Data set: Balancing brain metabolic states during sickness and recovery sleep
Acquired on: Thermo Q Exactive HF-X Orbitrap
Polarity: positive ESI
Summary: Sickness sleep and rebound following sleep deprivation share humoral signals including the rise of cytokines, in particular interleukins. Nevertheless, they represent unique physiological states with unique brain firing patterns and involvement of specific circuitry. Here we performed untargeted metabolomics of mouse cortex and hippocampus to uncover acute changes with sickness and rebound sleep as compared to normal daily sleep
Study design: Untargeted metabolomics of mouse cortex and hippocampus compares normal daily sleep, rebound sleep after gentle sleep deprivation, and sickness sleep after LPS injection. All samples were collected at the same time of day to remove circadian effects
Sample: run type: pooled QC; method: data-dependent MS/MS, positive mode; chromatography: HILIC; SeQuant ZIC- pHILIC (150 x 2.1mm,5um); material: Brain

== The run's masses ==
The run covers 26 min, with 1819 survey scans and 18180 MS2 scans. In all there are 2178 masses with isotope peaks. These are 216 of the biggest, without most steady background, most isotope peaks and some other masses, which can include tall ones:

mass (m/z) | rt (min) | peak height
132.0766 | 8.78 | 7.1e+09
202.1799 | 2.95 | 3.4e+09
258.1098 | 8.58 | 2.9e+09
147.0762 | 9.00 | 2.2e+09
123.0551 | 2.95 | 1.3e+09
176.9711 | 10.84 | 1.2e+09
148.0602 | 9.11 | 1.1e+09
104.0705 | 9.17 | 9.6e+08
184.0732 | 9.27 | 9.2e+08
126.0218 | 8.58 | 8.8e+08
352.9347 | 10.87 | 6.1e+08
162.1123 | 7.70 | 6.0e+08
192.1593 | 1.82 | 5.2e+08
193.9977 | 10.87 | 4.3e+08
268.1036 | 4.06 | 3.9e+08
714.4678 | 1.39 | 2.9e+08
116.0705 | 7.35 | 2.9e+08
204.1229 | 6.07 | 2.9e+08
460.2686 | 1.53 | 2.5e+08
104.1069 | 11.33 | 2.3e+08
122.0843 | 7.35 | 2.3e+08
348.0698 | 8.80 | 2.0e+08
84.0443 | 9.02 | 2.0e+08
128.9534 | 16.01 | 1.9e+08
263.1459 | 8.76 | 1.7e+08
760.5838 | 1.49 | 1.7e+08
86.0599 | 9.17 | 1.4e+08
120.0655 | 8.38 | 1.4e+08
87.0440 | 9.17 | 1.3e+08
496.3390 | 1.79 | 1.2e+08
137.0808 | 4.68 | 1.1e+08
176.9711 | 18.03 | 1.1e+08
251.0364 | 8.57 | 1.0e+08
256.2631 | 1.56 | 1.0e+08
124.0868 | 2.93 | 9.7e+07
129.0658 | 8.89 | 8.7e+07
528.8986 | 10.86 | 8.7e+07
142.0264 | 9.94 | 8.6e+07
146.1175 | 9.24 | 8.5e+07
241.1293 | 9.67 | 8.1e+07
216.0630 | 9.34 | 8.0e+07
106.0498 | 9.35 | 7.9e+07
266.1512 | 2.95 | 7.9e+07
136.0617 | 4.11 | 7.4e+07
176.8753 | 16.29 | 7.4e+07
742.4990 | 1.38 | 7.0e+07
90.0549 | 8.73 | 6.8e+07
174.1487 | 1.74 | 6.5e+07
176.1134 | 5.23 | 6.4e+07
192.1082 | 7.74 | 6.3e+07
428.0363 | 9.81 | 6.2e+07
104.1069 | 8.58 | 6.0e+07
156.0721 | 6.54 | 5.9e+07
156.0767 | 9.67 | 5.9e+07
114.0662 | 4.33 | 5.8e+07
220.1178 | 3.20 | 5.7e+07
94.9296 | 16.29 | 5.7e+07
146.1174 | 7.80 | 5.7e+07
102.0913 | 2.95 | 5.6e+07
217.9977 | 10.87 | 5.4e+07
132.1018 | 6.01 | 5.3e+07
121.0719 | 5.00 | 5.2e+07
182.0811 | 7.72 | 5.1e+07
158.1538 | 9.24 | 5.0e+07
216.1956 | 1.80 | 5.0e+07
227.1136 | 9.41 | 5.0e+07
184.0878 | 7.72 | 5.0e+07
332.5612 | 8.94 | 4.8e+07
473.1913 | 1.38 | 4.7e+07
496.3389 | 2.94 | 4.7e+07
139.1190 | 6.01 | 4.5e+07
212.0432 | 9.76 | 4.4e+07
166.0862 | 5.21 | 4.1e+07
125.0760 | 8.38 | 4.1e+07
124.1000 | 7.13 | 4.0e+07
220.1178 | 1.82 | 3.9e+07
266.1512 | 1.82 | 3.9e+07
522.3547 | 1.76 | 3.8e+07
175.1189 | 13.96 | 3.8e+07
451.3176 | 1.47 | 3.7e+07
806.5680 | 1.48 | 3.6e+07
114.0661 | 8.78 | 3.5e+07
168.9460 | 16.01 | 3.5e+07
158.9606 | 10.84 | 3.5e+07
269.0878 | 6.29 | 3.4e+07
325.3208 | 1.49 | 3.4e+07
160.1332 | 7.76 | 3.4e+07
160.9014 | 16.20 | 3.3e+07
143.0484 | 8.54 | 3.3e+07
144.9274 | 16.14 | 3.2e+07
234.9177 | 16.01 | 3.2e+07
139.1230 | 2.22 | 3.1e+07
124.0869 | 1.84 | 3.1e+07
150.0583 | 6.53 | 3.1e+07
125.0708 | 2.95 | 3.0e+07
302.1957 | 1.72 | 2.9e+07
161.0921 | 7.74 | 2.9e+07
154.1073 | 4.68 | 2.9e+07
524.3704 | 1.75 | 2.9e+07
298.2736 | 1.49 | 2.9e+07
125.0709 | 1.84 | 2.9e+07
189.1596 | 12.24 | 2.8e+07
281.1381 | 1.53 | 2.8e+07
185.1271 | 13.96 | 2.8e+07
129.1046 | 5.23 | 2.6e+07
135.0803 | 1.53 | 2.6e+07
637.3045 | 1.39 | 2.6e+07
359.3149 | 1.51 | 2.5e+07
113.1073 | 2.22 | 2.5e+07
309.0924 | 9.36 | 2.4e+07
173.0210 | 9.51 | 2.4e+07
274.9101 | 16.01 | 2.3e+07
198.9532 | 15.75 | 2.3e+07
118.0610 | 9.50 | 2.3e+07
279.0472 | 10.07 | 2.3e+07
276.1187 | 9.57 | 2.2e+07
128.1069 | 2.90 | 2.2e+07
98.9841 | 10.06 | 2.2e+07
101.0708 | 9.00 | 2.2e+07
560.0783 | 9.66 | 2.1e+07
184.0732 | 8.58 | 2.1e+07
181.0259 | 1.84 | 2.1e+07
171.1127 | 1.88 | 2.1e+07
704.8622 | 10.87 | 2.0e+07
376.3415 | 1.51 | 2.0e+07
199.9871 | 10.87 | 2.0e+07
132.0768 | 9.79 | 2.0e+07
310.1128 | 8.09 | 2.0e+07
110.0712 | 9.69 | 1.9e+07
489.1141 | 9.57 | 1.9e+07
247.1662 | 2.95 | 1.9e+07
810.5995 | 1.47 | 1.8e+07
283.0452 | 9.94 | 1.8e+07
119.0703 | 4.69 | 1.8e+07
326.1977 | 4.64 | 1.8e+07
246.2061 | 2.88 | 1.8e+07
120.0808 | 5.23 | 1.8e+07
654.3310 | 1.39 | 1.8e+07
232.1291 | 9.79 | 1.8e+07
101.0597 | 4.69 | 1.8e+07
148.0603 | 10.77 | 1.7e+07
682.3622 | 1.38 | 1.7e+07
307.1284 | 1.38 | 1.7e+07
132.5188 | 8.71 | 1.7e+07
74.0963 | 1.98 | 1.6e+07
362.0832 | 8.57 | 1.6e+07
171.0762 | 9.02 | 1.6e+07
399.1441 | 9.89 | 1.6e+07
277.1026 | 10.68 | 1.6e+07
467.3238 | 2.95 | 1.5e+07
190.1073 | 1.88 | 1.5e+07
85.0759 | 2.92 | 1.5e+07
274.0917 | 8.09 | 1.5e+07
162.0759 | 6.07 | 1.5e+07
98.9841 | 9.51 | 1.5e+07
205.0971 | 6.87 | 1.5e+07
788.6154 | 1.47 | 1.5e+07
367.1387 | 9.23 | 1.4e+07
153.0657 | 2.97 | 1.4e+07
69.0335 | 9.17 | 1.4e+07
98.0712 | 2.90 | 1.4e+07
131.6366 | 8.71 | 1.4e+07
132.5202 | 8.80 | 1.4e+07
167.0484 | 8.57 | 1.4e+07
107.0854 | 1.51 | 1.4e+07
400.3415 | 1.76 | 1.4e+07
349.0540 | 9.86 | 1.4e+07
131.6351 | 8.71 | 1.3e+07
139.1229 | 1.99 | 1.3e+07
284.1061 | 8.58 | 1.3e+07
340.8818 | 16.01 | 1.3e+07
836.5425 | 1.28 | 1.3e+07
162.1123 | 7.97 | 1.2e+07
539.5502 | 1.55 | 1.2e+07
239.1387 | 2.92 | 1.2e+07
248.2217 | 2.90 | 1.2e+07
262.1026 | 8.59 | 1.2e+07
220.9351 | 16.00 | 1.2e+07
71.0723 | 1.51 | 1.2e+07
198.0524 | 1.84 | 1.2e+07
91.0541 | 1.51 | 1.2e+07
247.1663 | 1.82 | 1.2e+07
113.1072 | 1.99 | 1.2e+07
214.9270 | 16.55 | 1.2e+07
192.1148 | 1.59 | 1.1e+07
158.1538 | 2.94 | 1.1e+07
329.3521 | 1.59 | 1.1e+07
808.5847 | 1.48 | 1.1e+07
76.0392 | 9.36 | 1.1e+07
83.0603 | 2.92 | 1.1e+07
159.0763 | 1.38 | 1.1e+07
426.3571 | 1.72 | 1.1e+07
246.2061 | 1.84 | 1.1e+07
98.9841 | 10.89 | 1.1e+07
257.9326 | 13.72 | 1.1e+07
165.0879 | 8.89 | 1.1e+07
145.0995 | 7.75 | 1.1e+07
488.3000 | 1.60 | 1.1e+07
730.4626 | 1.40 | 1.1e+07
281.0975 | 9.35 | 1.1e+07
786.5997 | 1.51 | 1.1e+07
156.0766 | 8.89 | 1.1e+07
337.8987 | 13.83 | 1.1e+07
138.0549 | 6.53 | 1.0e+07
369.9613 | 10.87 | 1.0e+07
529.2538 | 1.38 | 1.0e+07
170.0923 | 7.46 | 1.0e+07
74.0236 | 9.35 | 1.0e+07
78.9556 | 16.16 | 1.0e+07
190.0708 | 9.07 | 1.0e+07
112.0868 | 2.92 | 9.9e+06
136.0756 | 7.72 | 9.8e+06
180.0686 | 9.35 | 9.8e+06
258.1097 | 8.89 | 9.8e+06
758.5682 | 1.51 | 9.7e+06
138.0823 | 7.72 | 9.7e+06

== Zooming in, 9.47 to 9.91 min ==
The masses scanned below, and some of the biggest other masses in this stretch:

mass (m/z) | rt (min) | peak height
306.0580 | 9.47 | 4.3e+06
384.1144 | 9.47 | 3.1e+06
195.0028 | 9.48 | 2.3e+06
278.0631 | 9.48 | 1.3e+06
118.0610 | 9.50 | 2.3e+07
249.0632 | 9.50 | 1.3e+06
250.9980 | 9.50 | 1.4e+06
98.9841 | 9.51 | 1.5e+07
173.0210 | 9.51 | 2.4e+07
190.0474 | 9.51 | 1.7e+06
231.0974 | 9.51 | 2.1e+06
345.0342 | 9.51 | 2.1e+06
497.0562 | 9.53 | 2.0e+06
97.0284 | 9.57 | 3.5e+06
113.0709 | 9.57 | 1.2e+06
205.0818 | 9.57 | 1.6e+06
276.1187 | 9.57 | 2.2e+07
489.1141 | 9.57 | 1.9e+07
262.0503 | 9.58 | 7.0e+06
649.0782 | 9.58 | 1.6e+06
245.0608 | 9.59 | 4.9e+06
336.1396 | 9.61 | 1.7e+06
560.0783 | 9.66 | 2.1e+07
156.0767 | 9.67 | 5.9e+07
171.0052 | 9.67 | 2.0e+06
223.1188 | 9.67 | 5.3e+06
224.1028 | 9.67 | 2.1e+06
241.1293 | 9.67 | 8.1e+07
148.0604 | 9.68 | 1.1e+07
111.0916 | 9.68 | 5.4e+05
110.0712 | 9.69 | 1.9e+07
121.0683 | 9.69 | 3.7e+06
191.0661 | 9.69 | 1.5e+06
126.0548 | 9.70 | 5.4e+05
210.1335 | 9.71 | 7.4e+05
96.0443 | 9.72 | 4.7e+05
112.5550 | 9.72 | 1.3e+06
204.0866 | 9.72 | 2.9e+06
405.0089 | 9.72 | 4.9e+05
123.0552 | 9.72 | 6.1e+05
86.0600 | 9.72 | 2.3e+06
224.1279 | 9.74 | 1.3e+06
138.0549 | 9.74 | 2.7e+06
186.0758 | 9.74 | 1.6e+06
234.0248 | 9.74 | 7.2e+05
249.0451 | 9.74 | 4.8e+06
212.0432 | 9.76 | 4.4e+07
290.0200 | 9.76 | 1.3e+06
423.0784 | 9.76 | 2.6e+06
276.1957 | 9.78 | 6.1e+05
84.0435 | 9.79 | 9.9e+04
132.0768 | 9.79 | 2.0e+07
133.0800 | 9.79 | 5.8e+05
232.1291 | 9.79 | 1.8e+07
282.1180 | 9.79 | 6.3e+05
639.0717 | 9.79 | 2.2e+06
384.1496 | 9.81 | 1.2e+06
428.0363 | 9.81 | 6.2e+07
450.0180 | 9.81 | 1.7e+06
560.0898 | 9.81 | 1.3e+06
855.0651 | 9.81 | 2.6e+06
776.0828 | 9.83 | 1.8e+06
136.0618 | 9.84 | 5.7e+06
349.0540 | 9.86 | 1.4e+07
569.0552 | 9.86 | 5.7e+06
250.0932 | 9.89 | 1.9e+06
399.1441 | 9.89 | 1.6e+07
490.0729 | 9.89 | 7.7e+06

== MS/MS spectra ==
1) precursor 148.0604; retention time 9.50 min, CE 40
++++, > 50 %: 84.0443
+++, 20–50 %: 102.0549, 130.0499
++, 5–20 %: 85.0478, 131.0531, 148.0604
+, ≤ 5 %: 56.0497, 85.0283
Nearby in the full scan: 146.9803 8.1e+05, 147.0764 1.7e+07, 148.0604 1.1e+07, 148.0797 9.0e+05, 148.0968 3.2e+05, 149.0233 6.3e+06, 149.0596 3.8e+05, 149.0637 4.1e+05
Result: glutamic acid, C5H9NO4, [M+H]+, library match (level 2). SMILES NC(CCC(=O)O)C(=O)O. Belongs to Carboxylic acids and derivatives.
Peak formulas, by exact mass:
  m/z 56.0497 C3H6N+ (C2H4O4 lost)
  m/z 84.0443 C4H6NO+ (CH2O2 + H2O lost)
  m/z 85.0283 C4H5O2+ (CH5NO2 lost)
  m/z 102.0549 C4H8NO2+ (CH2O2 lost)
  m/z 130.0499 C5H8NO3+ (H2O lost)
  m/z 148.0604 C5H10NO4+ precursor

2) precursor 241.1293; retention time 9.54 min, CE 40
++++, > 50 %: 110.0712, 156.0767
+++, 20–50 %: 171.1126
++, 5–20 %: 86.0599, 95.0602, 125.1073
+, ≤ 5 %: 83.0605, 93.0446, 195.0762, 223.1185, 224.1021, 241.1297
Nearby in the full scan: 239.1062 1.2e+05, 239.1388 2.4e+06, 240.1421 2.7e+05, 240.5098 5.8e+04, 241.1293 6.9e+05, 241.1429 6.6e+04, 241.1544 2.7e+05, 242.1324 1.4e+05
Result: Best structure, with high confidence: Homocarnosine, NCCCC(=O)NC(Cc1cnc[nH]1)C(=O)O (C10H16N4O3, [M+H]+). Confidence 0.95. Class: Peptidomimetics.
Peak formulas, by exact mass:
  m/z 86.0599 C4H8NO+
  m/z 95.0602 C5H7N2+
  m/z 110.0712 C5H8N3+ histidine immonium
  m/z 125.1073 C7H13N2+
  m/z 156.0767 C6H10N3O2+ (C4H7NO lost)
  m/z 171.1126 C8H15N2O2+ (C2H2N2O lost)
  m/z 195.0762 C9H11N2O3+ (CH6N2 lost)
  m/z 241.1297 C10H17N4O3+ precursor
Candidates for C10H16N4O3 [M+H]+, with the chance of each:
  0.95 Homocarnosine, NCCCC(=O)NC(Cc1cnc[nH]1)C(=O)O
  0.05 none of these

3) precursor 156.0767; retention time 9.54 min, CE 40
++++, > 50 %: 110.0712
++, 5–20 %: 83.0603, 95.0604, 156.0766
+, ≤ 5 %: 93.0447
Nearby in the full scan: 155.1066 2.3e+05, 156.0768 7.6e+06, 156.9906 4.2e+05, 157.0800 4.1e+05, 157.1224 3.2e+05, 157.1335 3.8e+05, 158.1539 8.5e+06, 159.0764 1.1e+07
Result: [M+H]+, C6H9N3O2, NC(Cc1cnc[nH]1)C(=O)O, histidine [level 2].
Peak formulas, by exact mass:
  m/z 83.0603 C4H7N2+ (C2H3NO2 lost)
  m/z 93.0447 C5H5N2+ (CH5NO2 lost)
  m/z 95.0604 C5H7N2+ (CH3NO2 lost)
  m/z 110.0712 C5H8N3+ histidine immonium
  m/z 156.0766 C6H10N3O2+ precursor

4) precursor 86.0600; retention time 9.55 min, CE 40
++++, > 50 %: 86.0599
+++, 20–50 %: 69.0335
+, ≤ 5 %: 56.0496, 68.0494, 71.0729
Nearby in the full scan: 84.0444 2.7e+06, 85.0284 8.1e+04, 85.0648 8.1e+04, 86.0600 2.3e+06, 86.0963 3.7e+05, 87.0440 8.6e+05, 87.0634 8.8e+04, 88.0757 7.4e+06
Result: Ion formula C4H8NO+; adduct and structure open. Confidence 1.00.
Peak formulas, by exact mass:
  m/z 68.0494 C4H6N+ (H2O lost)
  m/z 69.0335 C4H5O+ (NH3 lost)
  m/z 86.0599 C4H8NO+ precursor

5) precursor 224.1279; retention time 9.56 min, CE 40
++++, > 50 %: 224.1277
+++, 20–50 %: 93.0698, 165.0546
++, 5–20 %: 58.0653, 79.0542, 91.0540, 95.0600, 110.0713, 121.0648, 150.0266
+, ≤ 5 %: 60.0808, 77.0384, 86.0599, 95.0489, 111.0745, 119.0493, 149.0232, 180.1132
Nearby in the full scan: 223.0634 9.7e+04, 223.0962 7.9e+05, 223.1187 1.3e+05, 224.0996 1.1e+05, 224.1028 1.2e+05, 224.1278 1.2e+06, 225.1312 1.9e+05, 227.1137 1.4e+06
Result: Ion formula C12H18NO3+; adduct and structure open. Confidence 1.00.
Peak formulas, by exact mass:
  m/z 58.0653 C3H8N+
  m/z 60.0808 C3H10N+
  m/z 77.0384 C6H5+
  m/z 79.0542 C6H7+
  m/z 86.0599 C4H8NO+
  m/z 91.0540 C7H7+
  m/z 93.0698 C7H9+
  m/z 95.0489 C6H7O+
  m/z 119.0493 C8H7O+
  m/z 121.0648 C8H9O+
  m/z 165.0546 C9H9O3+ (C3H9N lost)
  m/z 224.1277 C12H18NO3+ precursor
Candidates for C12H18NO3 [M]+, with the chance of each:
  0.10 tyrosine betaine, C[N+](C)(C)C(Cc1ccc(O)cc1)C(=O)O
  0.05 C[N+](C)(C)CC(OC(=O)O)c1ccccc1 (in silico)
  0.85 none of these

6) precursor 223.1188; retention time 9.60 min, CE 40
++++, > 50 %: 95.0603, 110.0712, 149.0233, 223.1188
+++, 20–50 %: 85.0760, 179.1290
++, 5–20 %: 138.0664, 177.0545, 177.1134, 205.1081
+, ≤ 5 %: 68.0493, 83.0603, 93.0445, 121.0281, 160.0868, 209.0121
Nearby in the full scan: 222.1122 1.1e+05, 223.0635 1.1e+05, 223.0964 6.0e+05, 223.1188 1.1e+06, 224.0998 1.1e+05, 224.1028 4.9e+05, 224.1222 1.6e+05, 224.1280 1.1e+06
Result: Ion C10H15N4O2+, likely [M+H]+ of C10H14N4O2; structure open. Confidence 0.77.
Peak formulas, by exact mass:
  m/z 85.0760 C4H9N2+
  m/z 95.0603 C5H7N2+
  m/z 110.0712 C5H8N3+
  m/z 138.0664 C6H8N3O+ (C4H7NO lost)
  m/z 179.1290 C9H15N4+ (CO2 lost)
  m/z 205.1081 C10H13N4O+ (H2O lost)
  m/z 223.1188 C10H15N4O2+ precursor
Candidates, with the chance of each:
  0.08 Homocarnosine, NCCCC(=O)NC(Cc1cnc[nH]1)C(=O)O as [M+H-H2O]+
  0.05 O=C(O)C(Cc1cnc[nH]1)NC1=NCCC1 as [M+H]+ (in silico)
  0.03 N=C1CCCN1C(Cc1cnc[nH]1)C(=O)O as [M+H]+ (in silico)
  0.84 none of these

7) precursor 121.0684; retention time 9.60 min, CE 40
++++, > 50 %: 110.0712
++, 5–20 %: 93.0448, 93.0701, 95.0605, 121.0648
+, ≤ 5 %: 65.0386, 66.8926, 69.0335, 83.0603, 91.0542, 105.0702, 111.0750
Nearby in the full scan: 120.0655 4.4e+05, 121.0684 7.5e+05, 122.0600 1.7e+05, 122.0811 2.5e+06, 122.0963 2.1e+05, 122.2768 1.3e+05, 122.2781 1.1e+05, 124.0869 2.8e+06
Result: Formula: undetermined. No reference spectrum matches.

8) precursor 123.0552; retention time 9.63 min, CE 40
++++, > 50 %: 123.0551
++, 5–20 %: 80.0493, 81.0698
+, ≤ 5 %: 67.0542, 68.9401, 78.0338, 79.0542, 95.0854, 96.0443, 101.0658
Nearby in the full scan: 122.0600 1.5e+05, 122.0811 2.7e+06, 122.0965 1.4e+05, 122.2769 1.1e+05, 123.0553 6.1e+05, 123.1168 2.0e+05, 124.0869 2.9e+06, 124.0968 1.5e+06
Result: Likely Nicotinamide, NC(=O)c1cccnc1 (C6H6N2O, [M+H]+). Confidence 0.86. Class: Pyridines and derivatives.
Peak formulas, by exact mass:
  m/z 67.0542 C5H7+ (CN2O lost)
  m/z 78.0338 C5H4N+ (CH3NO lost)
  m/z 80.0493 C5H6N+ (HNCO lost)
  m/z 96.0443 C5H6NO+ (HCN lost)
  m/z 123.0551 C6H7N2O+ precursor
Candidates for C6H6N2O [M+H]+, with the chance of each:
  0.86 Nicotinamide, NC(=O)c1cccnc1
  0.06 Isonicotinamide, NC(=O)c1ccncc1
  0.08 none of these

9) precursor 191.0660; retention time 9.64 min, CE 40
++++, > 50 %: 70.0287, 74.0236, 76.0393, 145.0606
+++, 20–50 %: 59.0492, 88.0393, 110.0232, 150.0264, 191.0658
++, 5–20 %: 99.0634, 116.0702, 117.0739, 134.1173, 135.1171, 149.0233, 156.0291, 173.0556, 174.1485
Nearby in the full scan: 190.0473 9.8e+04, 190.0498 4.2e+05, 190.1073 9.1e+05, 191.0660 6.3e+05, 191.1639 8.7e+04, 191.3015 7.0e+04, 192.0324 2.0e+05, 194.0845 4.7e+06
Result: Ion C6H11N2O5+, likely [M+H]+ of C6H10N2O5; structure open. Confidence 0.99.
Peak formulas, by exact mass:
  m/z 59.0492 C3H7O+
  m/z 70.0287 C3H4NO+
  m/z 74.0236 C2H4NO2+
  m/z 76.0393 C2H6NO2+
  m/z 88.0393 C3H6NO2+
  m/z 110.0232 C5H4NO2+
  m/z 116.0702 C5H10NO2+ (CHNO3 lost)
  m/z 145.0606 C5H9N2O3+ (CH2O2 lost)
  m/z 156.0291 C6H6NO4+ (H2O + NH3 lost)
  m/z 173.0556 C6H9N2O4+ (H2O lost)
  m/z 191.0658 C6H11N2O5+ precursor
Candidates for C6H10N2O5 [M+H]+, with the chance of each:
  0.10 H-ASP(GLY-OH)-OH, NC(CC(=O)NCC(=O)O)C(=O)O
  0.06 NC(CC(=O)O)C(=O)NCC(=O)O
  0.84 none of these

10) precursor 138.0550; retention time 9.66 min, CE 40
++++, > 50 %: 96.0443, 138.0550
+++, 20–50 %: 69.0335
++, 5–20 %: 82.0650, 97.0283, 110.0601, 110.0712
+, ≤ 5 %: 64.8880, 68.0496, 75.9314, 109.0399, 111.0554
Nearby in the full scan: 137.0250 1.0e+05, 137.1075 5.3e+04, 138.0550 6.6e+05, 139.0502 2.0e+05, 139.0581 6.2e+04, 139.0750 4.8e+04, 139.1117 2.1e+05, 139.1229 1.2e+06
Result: Ion formula C7H8NO2+; adduct and structure open. Possibly formed in the source. Confidence 1.00.
Peak formulas, by exact mass:
  m/z 69.0335 C4H5O+ (C3H3NO lost)
  m/z 82.0650 C5H8N+ (C2O2 lost)
  m/z 96.0443 C5H6NO+ (C2H2O lost)
  m/z 97.0283 C5H5O2+ (C2H3N lost)
  m/z 110.0601 C6H8NO+ (CO lost)
  m/z 138.0550 C7H8NO2+ precursor

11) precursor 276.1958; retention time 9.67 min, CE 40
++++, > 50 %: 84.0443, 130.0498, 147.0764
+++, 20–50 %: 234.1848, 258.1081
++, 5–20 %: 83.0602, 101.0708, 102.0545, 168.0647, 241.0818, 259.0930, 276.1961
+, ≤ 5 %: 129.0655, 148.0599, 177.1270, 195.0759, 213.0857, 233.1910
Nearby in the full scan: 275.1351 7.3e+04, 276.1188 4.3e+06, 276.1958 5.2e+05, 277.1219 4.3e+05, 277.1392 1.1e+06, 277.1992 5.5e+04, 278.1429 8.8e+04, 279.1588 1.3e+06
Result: By mass alone: 102.0545 C4H8NO2+, 84.0443 C4H6NO+, 83.0602 C4H7N2+. Formula: undetermined. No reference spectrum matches. The spectrum may be mixed.

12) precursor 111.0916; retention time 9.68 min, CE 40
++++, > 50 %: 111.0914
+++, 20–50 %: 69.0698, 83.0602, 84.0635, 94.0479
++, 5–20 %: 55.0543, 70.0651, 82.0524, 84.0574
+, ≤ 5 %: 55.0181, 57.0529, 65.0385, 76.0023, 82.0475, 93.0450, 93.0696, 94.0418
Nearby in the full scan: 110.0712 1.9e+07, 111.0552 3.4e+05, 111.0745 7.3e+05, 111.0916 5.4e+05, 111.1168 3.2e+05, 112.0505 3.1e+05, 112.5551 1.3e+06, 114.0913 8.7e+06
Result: Ion formula C6H11N2+; adduct and structure open. Confidence 0.99. The spectrum may be mixed.
Peak formulas, by exact mass:
  m/z 55.0543 C4H7+ (C2H4N2 lost)
  m/z 65.0385 C5H5+ (CH6N2 lost)
  m/z 69.0698 C5H9+ (CH2N2 lost)
  m/z 70.0651 C4H8N+ (C2H3N lost)
  m/z 83.0602 C4H7N2+ (C2H4 lost)
  m/z 111.0914 C6H11N2+ precursor

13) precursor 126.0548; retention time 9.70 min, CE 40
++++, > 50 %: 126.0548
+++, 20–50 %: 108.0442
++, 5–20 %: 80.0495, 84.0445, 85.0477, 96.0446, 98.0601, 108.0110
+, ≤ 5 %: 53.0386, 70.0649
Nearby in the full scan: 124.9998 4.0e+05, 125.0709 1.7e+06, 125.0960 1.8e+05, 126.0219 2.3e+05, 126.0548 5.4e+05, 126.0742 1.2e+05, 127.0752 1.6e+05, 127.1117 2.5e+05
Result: Ion formula C6H8NO2+; adduct and structure open. Possibly formed in the source. Confidence 1.00.
Peak formulas, by exact mass:
  m/z 53.0386 C4H5+ (C2H3NO2 lost)
  m/z 70.0649 C4H8N+ (C2O2 lost)
  m/z 80.0495 C5H6N+ (CH2O2 lost)
  m/z 84.0445 C4H6NO+ (C2H2O lost)
  m/z 96.0446 C5H6NO+ (CH2O lost)
  m/z 98.0601 C5H8NO+ (CO lost)
  m/z 108.0442 C6H6NO+ (H2O lost)
  m/z 126.0548 C6H8NO2+ precursor

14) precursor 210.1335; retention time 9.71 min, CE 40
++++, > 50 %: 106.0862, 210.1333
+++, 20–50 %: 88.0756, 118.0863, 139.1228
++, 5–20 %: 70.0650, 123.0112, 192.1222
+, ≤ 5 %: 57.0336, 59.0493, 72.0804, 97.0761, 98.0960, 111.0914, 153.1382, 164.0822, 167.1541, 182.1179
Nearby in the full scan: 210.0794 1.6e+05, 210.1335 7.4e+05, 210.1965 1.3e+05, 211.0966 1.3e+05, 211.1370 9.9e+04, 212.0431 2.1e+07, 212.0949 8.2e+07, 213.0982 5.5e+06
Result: Ion formula C8H20NO5+; adduct and structure open. Confidence 1.00. Class: Organonitrogen compounds.
Peak formulas, by exact mass:
  m/z 57.0336 C3H5O+
  m/z 70.0650 C4H8N+
  m/z 72.0804 C4H10N+
  m/z 88.0756 C4H10NO+
  m/z 106.0862 C4H12NO2+
  m/z 118.0863 C5H12NO2+ (C3H8O3 lost)
  m/z 192.1222 C8H18NO4+ (H2O lost)
  m/z 210.1333 C8H20NO5+ precursor

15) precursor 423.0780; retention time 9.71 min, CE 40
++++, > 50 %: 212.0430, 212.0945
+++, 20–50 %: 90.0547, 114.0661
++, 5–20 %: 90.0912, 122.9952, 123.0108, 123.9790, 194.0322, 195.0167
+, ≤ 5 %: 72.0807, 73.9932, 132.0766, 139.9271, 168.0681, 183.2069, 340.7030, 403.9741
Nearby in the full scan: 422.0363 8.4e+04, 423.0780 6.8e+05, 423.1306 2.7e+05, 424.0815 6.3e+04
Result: Ion formula C8H21N6O10P2+; adduct and structure open. Confidence 1.00. Class: Carboxylic acids and derivatives.
Peak formulas, by exact mass:
  m/z 90.0547 C3H8NO2+
  m/z 90.0912 C4H12NO+
  m/z 114.0661 C4H8N3O+
  m/z 123.9790 CH3NO4P+
  m/z 194.0322 C4H9N3O4P+
  m/z 212.0430 C4H11N3O5P+

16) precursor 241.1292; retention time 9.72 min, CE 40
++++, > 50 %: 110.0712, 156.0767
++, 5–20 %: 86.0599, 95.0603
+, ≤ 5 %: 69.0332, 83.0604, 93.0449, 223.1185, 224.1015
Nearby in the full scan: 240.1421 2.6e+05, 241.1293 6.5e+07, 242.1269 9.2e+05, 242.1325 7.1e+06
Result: Best structure, with high confidence: Homocarnosine, NCCCC(=O)NC(Cc1cnc[nH]1)C(=O)O (C10H16N4O3, [M+H]+). Confidence 0.96. Class: Peptidomimetics.
Peak formulas, by exact mass:
  m/z 83.0604 C4H7N2+
  m/z 86.0599 C4H8NO+
  m/z 95.0603 C5H7N2+
  m/z 110.0712 C5H8N3+ histidine immonium
  m/z 156.0767 C6H10N3O2+ (C4H7NO lost)
  m/z 223.1185 C10H15N4O2+ (H2O lost)
Candidates for C10H16N4O3 [M+H]+, with the chance of each:
  0.96 Homocarnosine, NCCCC(=O)NC(Cc1cnc[nH]1)C(=O)O
  0.04 none of these

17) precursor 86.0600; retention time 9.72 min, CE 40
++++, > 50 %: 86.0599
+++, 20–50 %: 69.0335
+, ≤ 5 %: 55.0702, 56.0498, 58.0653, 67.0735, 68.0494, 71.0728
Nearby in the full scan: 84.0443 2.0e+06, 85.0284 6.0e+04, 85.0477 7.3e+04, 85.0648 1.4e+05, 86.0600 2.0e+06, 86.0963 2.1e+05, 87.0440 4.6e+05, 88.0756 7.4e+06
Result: Ion formula C4H8NO+; adduct and structure open. Confidence 1.00.
Peak formulas, by exact mass:
  m/z 68.0494 C4H6N+ (H2O lost)
  m/z 69.0335 C4H5O+ (NH3 lost)
  m/z 86.0599 C4H8NO+ precursor

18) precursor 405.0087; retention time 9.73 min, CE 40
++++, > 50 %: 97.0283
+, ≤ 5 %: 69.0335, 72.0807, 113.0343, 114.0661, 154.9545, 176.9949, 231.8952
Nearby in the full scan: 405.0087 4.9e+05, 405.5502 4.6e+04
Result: Uridine 5'-diphosphate, O=c1ccn(C2OC(COP(=O)(O)OP(=O)(O)O)C(O)C2O)c(=O)[nH]1 or a close isomer (C9H14N2O12P2, [M+H]+). Confidence 0.96.
Peak formulas, by exact mass:
  m/z 69.0335 C4H5O+
  m/z 97.0283 C5H5O2+

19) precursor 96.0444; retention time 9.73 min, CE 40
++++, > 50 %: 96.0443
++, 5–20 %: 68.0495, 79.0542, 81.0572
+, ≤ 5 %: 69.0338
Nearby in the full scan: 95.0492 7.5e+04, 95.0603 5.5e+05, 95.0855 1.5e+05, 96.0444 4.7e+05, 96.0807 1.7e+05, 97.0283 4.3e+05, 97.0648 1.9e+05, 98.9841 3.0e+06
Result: Ion C5H6NO+, likely [M+H]+ of C5H5NO; structure open.

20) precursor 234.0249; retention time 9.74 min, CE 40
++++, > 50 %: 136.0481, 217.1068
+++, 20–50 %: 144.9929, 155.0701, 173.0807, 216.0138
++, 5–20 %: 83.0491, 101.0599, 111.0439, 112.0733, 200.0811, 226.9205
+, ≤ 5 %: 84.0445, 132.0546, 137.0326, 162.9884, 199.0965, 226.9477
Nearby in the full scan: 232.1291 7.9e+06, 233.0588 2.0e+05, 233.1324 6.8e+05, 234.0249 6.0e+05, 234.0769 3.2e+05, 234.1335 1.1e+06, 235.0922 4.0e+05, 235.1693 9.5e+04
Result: Tentatively Phosphocreatine, CN(CC(=O)O)C(=N)NP(=O)(O)O (C4H10N3O5P, [M+Na]+). Confidence 0.53. The spectrum may be mixed.
Peak formulas, by exact mass:
  m/z 136.0481 C4H7N3NaO+ (H3PO4 lost)
  m/z 137.0326 C4H6N2NaO2+ (H4NO3P lost)
  m/z 144.9929 C4H4NO3P+•
  m/z 216.0138 C4H8N3NaO4P+ (H2O lost)
Candidates for C4H10N3O5P [M+Na]+, with the chance of each:
  0.53 Phosphocreatine, CN(CC(=O)O)C(=N)NP(=O)(O)O
  0.47 none of these

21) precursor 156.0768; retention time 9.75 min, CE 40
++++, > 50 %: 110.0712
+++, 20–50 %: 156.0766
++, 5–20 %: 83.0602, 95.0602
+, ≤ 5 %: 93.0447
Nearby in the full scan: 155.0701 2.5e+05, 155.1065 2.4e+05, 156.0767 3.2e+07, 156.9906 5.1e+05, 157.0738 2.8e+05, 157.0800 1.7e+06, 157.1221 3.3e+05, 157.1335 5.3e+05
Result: Elutes with scan 16, which has this ion among its fragments, so it may be a piece formed before the scan. From this scan alone: [M+H]+ of histidine (C6H9N3O2); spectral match. NC(Cc1cnc[nH]1)C(=O)O.
Peak formulas, by exact mass:
  m/z 83.0602 C4H7N2+ (C2H3NO2 lost)
  m/z 93.0447 C5H5N2+ (CH5NO2 lost)
  m/z 95.0602 C5H7N2+ (CH3NO2 lost)
  m/z 110.0712 C5H8N3+ histidine immonium
  m/z 156.0766 C6H10N3O2+ precursor

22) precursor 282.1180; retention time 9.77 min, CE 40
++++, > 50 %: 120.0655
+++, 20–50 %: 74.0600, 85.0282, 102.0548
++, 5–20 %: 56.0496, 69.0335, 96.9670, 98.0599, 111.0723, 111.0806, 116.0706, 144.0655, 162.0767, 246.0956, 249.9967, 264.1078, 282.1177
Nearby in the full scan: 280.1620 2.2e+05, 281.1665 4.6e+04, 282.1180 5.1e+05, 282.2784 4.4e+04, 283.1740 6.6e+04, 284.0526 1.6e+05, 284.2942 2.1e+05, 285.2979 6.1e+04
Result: Ion C10H20NO8+, likely [M+H]+ of C10H19NO8; structure open. Confidence 0.95.
Peak formulas, by exact mass:
  m/z 56.0496 C3H6N+
  m/z 69.0335 C4H5O+
  m/z 74.0600 C3H8NO+
  m/z 85.0282 C4H5O2+
  m/z 98.0599 C5H8NO+
  m/z 102.0548 C4H8NO2+
  m/z 111.0806 C7H11O+
  m/z 116.0706 C5H10NO2+
  m/z 120.0655 C4H10NO3+
  m/z 144.0655 C6H10NO3+
  m/z 162.0767 C6H12NO4+
  m/z 264.1078 C10H18NO7+ (H2O lost)
  m/z 282.1177 C10H20NO8+ precursor
Candidates for C10H19NO8 [M+H]+, with the chance of each:
  0.17 CC(O)C(NC1OC(CO)C(O)C(O)C1O)C(=O)O
  0.10 O-(alpha-mannosyl)-threonine, CC(OC1OC(CO)C(O)C(O)C1O)C(N)C(=O)O
  0.05 CC(O)C(NC1(CO)OC(CO)C(O)C1O)C(=O)O
  0.68 none of these

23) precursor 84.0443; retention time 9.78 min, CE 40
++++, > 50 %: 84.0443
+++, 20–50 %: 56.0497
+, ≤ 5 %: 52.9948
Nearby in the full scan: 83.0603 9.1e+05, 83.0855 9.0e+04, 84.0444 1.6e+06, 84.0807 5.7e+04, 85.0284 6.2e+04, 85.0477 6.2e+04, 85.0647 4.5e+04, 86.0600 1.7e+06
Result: Ion formula C4H6NO+; adduct and structure open. Possibly formed in the source. Confidence 0.97.
Peak formulas, by exact mass:
  m/z 56.0497 C3H6N+ (CO lost)
  m/z 84.0443 C4H6NO+ precursor

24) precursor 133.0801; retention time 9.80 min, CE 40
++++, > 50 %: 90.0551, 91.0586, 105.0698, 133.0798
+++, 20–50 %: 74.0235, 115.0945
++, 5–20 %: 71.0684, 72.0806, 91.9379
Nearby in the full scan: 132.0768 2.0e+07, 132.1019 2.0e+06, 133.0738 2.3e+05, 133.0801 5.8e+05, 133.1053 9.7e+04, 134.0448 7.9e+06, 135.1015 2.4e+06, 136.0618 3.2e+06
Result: Ion formula C4H10N3O2+; adduct and structure open. The selected precursor is its M+1 isotope peak.

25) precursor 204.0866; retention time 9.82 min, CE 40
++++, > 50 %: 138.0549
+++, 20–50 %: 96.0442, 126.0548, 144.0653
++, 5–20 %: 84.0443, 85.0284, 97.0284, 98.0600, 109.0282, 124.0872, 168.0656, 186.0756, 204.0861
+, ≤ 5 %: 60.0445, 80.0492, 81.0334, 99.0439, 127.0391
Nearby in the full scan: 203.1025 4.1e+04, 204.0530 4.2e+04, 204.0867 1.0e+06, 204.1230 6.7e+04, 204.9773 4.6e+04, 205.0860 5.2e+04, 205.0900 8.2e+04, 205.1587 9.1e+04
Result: Ion formula C8H14NO5+; adduct and structure open. Confidence 1.00. Class: Organooxygen compounds.
Peak formulas, by exact mass:
  m/z 60.0445 C2H6NO+
  m/z 81.0334 C5H5O+
  m/z 84.0443 C4H6NO+
  m/z 85.0284 C4H5O2+
  m/z 96.0442 C5H6NO+
  m/z 97.0284 C5H5O2+
  m/z 98.0600 C5H8NO+
  m/z 109.0282 C6H5O2+
  m/z 126.0548 C6H8NO2+ (C2H6O3 lost)
  m/z 138.0549 C7H8NO2+
  m/z 144.0653 C6H10NO3+ (C2H4O2 lost)
  m/z 168.0656 C8H10NO3+ (2 H2O lost)
  m/z 186.0756 C8H12NO4+ (H2O lost)
  m/z 204.0861 C8H14NO5+ precursor

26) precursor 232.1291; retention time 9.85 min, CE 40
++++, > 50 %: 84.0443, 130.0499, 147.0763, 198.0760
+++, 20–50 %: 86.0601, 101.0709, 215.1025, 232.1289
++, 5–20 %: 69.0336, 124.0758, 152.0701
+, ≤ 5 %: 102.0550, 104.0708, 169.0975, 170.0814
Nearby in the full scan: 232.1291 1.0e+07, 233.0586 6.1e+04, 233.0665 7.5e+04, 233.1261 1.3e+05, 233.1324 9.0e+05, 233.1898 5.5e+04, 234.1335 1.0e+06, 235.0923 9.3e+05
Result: Ion C9H18N3O4+, likely [M+H]+ of C9H17N3O4; structure open. Confidence 0.92.
Peak formulas, by exact mass:
  m/z 69.0336 C4H5O+
  m/z 84.0443 C4H6NO+
  m/z 86.0601 C4H8NO+
  m/z 101.0709 C4H9N2O+
  m/z 102.0550 C4H8NO2+
  m/z 104.0708 C4H10NO2+
  m/z 124.0758 C7H10NO+
  m/z 130.0499 C5H8NO3+
  m/z 147.0763 C5H11N2O3+ (C4H7NO lost)
  m/z 152.0701 C8H10NO2+
  m/z 215.1025 C9H15N2O4+ (NH3 lost)
  m/z 232.1289 C9H18N3O4+ precursor
Candidates for C9H17N3O4 [M+H]+, with the chance of each:
  0.22 5-amino-2-(4-aminobutanoylamino)-5-oxopentanoic acid, NCCCC(=O)NC(CCC(N)=O)C(=O)O (in silico)
  0.78 none of these

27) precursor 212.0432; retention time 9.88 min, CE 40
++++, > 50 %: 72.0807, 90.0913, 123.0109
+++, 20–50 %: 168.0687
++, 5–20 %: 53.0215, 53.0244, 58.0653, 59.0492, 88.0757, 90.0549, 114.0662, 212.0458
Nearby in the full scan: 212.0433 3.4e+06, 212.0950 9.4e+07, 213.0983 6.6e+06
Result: Elutes with scan 20, and the two masses fit one molecule, C4H10N3O5P, as [M+Na]+ there and [M+H]+ here. That would make the ion C4H11N3O5P+.

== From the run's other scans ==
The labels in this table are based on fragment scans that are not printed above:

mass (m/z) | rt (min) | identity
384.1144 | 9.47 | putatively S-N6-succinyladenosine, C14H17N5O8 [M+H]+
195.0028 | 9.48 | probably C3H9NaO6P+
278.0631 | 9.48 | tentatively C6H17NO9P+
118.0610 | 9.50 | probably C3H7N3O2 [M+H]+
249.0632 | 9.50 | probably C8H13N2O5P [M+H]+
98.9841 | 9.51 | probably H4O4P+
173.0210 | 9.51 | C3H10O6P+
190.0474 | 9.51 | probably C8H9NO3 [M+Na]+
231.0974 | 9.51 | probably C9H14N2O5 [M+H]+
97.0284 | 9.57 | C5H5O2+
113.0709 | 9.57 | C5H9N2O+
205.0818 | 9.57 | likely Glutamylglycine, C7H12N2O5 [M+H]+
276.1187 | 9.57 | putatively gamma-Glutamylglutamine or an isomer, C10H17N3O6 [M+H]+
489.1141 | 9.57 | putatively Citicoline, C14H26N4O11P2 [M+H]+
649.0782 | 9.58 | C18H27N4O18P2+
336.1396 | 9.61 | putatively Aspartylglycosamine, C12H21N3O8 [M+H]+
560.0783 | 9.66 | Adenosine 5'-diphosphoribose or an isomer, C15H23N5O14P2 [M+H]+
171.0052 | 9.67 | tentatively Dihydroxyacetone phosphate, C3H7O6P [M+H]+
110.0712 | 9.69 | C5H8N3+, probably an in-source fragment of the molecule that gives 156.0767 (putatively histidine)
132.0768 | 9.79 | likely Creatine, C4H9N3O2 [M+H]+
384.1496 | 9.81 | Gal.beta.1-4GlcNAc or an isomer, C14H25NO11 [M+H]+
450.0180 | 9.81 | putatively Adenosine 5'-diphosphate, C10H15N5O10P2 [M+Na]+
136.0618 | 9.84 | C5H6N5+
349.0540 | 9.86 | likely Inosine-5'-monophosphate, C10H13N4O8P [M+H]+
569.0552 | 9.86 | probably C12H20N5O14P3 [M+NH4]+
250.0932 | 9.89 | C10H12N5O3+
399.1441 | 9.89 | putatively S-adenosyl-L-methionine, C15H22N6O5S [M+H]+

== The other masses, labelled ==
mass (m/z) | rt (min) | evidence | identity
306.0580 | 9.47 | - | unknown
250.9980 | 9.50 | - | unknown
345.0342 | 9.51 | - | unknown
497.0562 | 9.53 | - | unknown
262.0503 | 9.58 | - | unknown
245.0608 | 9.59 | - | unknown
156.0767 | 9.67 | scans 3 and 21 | putatively histidine, C6H9N3O2 [M+H]+
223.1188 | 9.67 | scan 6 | probably C10H14N4O2 [M+H]+
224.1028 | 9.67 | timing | probably [M+H-NH3]+ of the molecule that gives 241.1293 (Homocarnosine)
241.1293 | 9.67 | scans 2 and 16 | Homocarnosine, C10H16N4O3 [M+H]+
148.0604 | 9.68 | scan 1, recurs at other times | putatively glutamic acid, C5H9NO4 [M+H]+ (perhaps background, or a peak's tail)
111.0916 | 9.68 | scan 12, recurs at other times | C6H11N2+ (the spectrum may be mixed) (perhaps background, or a peak's tail)
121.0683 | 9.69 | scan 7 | unknown
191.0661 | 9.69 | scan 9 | probably C6H10N2O5 [M+H]+
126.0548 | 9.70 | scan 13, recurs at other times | C6H8NO2+ (perhaps background, or a peak's tail)
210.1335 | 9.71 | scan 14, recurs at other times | C8H20NO5+ (perhaps background, or a peak's tail)
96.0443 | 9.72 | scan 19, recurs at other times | probably C5H5NO [M+H]+ (perhaps background, or a peak's tail)
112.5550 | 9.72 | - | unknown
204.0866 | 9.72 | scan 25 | C8H14NO5+
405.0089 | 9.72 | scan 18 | Uridine 5'-diphosphate or an isomer, C9H14N2O12P2 [M+H]+
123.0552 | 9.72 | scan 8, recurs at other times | likely Nicotinamide, C6H6N2O [M+H]+ (perhaps background, or a peak's tail)
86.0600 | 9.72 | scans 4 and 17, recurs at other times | C4H8NO+ (perhaps background, or a peak's tail)
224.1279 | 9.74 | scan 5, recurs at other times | C12H18NO3+ (perhaps background, or a peak's tail)
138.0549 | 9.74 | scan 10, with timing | C7H8NO2+, probably an in-source fragment of the molecule that gives 204.0866 (C8H14NO5+)
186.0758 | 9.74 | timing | probably an in-source fragment of the molecule that gives 204.0866 (C8H14NO5+)
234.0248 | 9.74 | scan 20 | tentatively Phosphocreatine, C4H10N3O5P [M+Na]+ (the spectrum may be mixed)
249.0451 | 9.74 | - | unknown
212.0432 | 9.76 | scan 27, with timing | probably [M+H]+ of the molecule that gives 234.0248 (tentatively Phosphocreatine)
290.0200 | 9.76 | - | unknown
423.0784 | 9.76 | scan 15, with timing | probably [2M+H]+ of the molecule that gives 234.0248 (tentatively Phosphocreatine)
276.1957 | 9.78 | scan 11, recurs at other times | unknown (perhaps background, or a peak's tail)
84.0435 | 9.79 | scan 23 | probably C4H6NO+
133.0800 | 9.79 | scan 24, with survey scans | probably an isotope peak of 132.0768
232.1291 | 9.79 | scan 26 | probably C9H17N3O4 [M+H]+
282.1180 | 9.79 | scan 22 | probably C10H19NO8 [M+H]+
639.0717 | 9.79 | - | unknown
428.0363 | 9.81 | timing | probably [M+H]+ of the molecule that gives 450.0180 (putatively Adenosine 5'-diphosphate)
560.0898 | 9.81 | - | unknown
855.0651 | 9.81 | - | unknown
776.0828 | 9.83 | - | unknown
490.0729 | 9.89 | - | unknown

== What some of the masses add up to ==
- At 9.67 min, 2 masses probably come from one molecule, Homocarnosine (C10H16N4O3): 241.1293 [M+H]+ and 224.1028 [M+H-NH3]+.
- At 9.67 min, 2 masses probably come from one molecule, putatively histidine (C6H9N3O2): 156.0767 [M+H]+ and 110.0712 fragment.
- At 9.74 min, 3 masses probably come from one molecule, tentatively Phosphocreatine (C4H10N3O5P): 234.0248 [M+Na]+, 212.0432 [M+H]+ and 423.0784 [2M+H]+.
- At 9.81 min, 2 masses probably come from one molecule, putatively Adenosine 5'-diphosphate (C10H15N5O10P2): 450.0180 [M+Na]+ and 428.0363 [M+H]+.